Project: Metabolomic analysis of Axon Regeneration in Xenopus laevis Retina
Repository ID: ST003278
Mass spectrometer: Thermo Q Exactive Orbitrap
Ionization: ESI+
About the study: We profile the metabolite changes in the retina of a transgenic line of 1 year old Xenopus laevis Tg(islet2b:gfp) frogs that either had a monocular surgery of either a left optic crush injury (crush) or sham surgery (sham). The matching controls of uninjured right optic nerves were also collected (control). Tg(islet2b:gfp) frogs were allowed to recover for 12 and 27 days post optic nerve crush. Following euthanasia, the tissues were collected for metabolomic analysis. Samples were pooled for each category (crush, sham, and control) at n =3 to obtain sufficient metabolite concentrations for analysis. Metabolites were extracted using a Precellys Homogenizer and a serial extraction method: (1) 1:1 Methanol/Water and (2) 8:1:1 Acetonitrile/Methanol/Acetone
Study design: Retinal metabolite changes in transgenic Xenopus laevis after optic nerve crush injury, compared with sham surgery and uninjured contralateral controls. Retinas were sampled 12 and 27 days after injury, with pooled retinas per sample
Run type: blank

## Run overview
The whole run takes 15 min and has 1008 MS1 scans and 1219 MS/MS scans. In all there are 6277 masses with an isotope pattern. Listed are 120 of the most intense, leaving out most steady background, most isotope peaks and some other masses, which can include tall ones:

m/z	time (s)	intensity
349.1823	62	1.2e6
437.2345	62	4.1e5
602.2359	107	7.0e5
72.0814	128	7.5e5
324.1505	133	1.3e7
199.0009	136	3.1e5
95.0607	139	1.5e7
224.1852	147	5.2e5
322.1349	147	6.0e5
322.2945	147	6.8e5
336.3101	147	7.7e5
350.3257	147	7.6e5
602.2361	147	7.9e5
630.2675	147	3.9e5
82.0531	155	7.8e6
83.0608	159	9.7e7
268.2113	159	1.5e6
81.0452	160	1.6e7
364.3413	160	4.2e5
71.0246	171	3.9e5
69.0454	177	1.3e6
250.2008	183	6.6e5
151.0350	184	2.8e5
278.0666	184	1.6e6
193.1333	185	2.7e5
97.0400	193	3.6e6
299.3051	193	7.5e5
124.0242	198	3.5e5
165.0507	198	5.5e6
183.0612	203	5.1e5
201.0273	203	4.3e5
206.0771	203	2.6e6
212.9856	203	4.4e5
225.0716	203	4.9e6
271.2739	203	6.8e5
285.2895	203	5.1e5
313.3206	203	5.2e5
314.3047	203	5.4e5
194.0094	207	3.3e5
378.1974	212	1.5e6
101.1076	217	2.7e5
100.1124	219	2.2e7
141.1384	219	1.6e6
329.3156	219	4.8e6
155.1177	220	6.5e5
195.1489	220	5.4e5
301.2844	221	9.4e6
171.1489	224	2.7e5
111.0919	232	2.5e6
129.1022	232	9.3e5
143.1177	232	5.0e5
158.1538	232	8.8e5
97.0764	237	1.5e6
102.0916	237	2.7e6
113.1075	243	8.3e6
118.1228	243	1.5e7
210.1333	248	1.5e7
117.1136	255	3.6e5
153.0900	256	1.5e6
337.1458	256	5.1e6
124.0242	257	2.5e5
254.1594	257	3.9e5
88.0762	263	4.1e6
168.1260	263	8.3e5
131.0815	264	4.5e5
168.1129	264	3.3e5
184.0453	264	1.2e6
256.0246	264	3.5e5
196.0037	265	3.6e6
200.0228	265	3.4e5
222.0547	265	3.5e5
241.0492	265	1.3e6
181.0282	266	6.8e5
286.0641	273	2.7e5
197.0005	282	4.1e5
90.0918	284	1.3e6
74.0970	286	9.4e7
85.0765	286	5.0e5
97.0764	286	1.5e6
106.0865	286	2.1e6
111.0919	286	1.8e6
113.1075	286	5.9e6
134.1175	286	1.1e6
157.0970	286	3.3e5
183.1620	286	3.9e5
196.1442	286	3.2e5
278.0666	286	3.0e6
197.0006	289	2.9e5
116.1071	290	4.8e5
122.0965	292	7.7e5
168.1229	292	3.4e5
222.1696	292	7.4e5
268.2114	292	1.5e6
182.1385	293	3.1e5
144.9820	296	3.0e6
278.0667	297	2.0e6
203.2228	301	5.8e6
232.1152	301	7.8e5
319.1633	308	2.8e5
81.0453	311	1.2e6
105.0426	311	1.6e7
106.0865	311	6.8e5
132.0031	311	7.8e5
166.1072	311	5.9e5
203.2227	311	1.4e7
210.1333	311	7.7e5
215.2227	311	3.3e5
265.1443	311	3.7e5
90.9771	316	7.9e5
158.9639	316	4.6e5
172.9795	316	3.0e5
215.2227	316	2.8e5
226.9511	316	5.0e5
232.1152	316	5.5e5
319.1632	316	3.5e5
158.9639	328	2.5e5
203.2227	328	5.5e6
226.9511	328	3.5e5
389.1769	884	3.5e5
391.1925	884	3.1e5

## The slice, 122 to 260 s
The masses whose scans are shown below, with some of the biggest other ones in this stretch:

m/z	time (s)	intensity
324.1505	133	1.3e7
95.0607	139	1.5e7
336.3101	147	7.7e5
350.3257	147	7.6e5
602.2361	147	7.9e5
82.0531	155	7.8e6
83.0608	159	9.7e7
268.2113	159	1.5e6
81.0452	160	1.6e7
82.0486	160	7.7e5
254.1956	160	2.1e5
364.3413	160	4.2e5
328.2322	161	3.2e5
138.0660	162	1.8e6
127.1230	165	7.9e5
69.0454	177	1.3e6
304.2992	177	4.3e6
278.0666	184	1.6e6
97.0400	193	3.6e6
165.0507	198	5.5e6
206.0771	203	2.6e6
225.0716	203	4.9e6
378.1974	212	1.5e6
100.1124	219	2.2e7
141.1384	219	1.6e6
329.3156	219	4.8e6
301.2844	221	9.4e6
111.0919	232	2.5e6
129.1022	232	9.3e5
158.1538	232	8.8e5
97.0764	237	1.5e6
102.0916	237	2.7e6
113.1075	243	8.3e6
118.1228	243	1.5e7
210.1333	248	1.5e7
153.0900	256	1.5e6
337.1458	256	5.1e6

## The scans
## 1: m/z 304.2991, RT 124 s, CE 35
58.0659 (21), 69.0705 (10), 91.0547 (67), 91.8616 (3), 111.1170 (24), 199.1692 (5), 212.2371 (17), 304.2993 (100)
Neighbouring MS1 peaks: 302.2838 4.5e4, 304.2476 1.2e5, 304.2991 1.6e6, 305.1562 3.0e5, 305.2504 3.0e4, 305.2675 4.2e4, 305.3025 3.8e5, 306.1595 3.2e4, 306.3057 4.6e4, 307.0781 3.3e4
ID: Benzododecinium, CCCCCCCCCCCC[N+](C)(C)Cc1ccccc1 or a close isomer (C21H38N, [M]+). Class: Benzene and substituted derivatives.
Annotated peaks: 58.0659: C3H8N+; 69.0705: C5H9+; 91.0547: C7H7+; 111.1170: C8H15+ (loss of C13H23N); 212.2371: C14H30N+ (loss of C7H8); 304.2993: precursor

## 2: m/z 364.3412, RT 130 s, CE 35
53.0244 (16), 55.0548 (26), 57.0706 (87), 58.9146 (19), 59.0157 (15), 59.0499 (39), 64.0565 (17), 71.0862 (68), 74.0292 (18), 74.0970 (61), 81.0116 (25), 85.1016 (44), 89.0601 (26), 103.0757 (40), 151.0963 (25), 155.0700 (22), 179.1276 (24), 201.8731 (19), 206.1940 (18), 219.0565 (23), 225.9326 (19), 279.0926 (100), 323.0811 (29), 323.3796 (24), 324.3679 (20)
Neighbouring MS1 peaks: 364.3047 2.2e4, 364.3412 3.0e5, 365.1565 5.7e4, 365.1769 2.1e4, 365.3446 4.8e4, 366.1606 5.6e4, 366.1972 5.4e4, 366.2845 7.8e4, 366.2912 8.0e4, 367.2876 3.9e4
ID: Best ion formula, uncertain: C20H46NO4+. The call may need more than this one scan.
Annotated peaks: 55.0548: C4H7+; 57.0706: C4H9+; 59.0499: C3H7O+; 71.0862: C5H11+; 85.1016: C6H13+; 103.0757: C5H11O2+; 151.0963: C6H15O4+; 179.1276: C8H19O4+ (loss of C12H27N)

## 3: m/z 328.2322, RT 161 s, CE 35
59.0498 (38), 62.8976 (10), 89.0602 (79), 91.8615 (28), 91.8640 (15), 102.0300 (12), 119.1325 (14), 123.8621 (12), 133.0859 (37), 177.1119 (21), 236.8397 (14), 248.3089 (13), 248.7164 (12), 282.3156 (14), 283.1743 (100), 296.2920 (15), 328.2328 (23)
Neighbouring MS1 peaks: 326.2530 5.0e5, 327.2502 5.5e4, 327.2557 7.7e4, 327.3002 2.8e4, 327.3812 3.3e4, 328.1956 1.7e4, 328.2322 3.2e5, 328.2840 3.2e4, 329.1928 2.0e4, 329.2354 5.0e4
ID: Best ion formula, uncertain: C14H34NO7+. The call may need more than this one scan.
Annotated peaks: 59.0498: C3H7O+; 89.0602: C4H9O2+; 133.0859: C6H13O3+; 177.1119: C8H17O4+; 283.1743: C12H27O7+ (loss of C2H7N); 328.2328: precursor

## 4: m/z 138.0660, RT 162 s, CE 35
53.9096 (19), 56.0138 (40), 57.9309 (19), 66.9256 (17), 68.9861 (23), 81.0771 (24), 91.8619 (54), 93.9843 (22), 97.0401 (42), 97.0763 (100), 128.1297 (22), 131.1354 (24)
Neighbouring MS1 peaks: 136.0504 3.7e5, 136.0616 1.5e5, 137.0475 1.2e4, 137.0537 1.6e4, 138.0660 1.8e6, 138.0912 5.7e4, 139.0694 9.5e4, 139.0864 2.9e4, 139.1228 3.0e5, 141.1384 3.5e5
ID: Best ion formula, uncertain: C6H8N3O+. The call may need more than this one scan.

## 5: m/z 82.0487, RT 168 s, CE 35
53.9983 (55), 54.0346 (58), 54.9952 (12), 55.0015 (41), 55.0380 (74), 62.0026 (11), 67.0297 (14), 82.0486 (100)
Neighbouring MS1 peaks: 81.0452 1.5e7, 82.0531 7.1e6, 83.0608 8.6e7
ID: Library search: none. No confident formula. Mass differences fit HCN to 55.0380. The spectrum may be mixed.

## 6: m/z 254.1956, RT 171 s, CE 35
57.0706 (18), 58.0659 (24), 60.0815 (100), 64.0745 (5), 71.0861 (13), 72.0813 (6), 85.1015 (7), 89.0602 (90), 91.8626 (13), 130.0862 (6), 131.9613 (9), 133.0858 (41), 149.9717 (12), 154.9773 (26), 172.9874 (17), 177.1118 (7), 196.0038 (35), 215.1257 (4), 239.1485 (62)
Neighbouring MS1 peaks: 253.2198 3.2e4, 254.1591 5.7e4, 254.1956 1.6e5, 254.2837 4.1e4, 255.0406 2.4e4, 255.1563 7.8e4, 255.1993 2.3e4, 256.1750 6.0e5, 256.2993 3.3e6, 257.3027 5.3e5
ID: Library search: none. No confident formula. By mass alone: 85.1015 C6H13+, 72.0813 C4H10N+, 71.0861 C5H11+, 60.0815 C3H10N+, 58.0659 C3H8N+, 57.0706 C4H9+.

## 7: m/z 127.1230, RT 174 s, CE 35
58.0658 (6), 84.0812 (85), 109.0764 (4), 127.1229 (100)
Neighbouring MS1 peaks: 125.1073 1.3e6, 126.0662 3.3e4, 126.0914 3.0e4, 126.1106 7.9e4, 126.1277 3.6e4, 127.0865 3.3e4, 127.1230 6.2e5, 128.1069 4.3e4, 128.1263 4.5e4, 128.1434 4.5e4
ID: Ion C7H15N2+, likely [M+H]+ of C7H14N2; structure open.
Annotated peaks: 58.0658: C3H8N+ (loss of C4H7N); 84.0812: C5H10N+ (loss of C2H5N); 127.1229: precursor

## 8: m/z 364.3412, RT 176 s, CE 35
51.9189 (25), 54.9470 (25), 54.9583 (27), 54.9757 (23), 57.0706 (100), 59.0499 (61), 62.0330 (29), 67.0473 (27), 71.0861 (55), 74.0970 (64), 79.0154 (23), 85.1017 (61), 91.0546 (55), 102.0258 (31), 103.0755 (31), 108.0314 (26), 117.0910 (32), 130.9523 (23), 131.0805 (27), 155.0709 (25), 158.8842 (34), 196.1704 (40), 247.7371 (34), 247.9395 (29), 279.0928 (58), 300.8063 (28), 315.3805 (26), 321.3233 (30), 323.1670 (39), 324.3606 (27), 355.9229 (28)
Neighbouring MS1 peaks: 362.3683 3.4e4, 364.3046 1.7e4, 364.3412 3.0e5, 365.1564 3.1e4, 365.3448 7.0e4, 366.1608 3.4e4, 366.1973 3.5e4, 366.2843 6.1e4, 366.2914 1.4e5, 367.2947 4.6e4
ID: Best ion formula, uncertain: C20H46NO4+. A better scan would help confirm this. Much of the strong signal is not assigned to this ion.

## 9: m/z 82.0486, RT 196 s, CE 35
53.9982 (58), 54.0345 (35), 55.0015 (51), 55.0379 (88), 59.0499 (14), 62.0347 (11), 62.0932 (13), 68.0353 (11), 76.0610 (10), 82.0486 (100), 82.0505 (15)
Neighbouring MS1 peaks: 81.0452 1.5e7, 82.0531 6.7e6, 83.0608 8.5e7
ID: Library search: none. No confident formula. Mass differences fit HCN to 55.0379. The spectrum may be mixed.

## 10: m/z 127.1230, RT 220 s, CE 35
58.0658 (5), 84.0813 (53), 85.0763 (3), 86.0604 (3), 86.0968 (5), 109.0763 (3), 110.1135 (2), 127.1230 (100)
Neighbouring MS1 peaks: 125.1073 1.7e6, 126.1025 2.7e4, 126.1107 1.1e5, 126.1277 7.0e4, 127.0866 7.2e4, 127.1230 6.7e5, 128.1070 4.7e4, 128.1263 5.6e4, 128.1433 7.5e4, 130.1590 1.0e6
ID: Ion C7H15N2+, likely [M+H]+ of C7H14N2; structure open.
Annotated peaks: 58.0658: C3H8N+ (loss of C4H7N); 84.0813: C5H10N+ (loss of C2H5N); 85.0763: C4H9N2+ (loss of C3H6); 86.0968: C5H12N+ (loss of C2H3N); 127.1230: precursor

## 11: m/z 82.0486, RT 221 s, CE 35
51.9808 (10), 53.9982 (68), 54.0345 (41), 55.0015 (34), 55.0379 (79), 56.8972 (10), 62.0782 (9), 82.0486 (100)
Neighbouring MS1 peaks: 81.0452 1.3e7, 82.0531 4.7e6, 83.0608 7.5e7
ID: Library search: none. No confident formula. Mass differences fit HCN to 55.0379. The spectrum may be mixed.

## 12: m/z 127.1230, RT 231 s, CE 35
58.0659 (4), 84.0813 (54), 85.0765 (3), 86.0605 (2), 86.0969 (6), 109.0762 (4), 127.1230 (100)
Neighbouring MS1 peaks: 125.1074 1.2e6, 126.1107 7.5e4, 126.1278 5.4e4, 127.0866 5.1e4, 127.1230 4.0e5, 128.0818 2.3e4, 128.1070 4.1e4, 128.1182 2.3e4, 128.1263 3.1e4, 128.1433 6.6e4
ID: Ion C7H15N2+, likely [M+H]+ of C7H14N2; structure open.
Annotated peaks: 58.0659: C3H8N+ (loss of C4H7N); 84.0813: C5H10N+ (loss of C2H5N); 85.0765: C4H9N2+ (loss of C3H6); 86.0969: C5H12N+ (loss of C2H3N); 127.1230: precursor

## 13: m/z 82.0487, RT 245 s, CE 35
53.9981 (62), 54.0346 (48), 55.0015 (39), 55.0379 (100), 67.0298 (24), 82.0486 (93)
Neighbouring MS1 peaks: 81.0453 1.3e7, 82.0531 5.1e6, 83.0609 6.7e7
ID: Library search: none. No confident formula. Mass differences fit HCN to 55.0379. The spectrum may be mixed.

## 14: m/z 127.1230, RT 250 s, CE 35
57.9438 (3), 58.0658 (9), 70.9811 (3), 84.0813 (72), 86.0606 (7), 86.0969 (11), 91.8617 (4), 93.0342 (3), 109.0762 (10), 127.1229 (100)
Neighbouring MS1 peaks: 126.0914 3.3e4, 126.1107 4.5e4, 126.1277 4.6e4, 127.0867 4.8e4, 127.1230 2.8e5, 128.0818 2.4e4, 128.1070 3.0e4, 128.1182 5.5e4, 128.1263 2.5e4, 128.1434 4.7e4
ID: Ion formula C7H15N2+; adduct and structure open. A better scan would help confirm this.
Annotated peaks: 58.0658: C3H8N+ (loss of C4H7N); 84.0813: C5H10N+ (loss of C2H5N); 86.0969: C5H12N+ (loss of C2H3N); 127.1229: precursor

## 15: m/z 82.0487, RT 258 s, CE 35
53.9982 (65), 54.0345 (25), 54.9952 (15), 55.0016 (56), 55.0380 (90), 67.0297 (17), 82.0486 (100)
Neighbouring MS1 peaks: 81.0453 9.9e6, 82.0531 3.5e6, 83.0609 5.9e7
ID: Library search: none. No confident formula. Mass differences fit HCN to 55.0380. The spectrum may be mixed.

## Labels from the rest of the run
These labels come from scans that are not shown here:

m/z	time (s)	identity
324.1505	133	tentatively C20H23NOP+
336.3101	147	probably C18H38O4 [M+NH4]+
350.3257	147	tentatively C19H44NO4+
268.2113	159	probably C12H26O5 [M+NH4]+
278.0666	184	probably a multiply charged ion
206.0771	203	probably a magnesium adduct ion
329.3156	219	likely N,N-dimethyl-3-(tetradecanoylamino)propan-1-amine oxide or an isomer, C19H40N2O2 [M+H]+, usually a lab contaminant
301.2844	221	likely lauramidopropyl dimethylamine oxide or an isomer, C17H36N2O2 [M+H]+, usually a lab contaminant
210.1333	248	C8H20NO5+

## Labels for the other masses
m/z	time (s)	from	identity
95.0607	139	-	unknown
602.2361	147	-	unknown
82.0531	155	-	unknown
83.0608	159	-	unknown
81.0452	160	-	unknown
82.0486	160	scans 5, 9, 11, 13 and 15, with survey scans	probably an isotope peak of 81.0452
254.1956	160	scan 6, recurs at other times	unknown (perhaps background, or a peak's tail)
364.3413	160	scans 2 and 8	tentatively C20H46NO4+
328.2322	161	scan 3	tentatively C14H34NO7+
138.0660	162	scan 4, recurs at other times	tentatively C6H8N3O+ (perhaps background, or a peak's tail)
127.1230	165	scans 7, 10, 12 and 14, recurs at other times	probably C7H14N2 [M+H]+ (perhaps background, or a peak's tail)
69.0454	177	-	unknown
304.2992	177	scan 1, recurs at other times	Benzododecinium or an isomer, C21H38N [M]+, usually a lab contaminant (perhaps background, or a peak's tail)
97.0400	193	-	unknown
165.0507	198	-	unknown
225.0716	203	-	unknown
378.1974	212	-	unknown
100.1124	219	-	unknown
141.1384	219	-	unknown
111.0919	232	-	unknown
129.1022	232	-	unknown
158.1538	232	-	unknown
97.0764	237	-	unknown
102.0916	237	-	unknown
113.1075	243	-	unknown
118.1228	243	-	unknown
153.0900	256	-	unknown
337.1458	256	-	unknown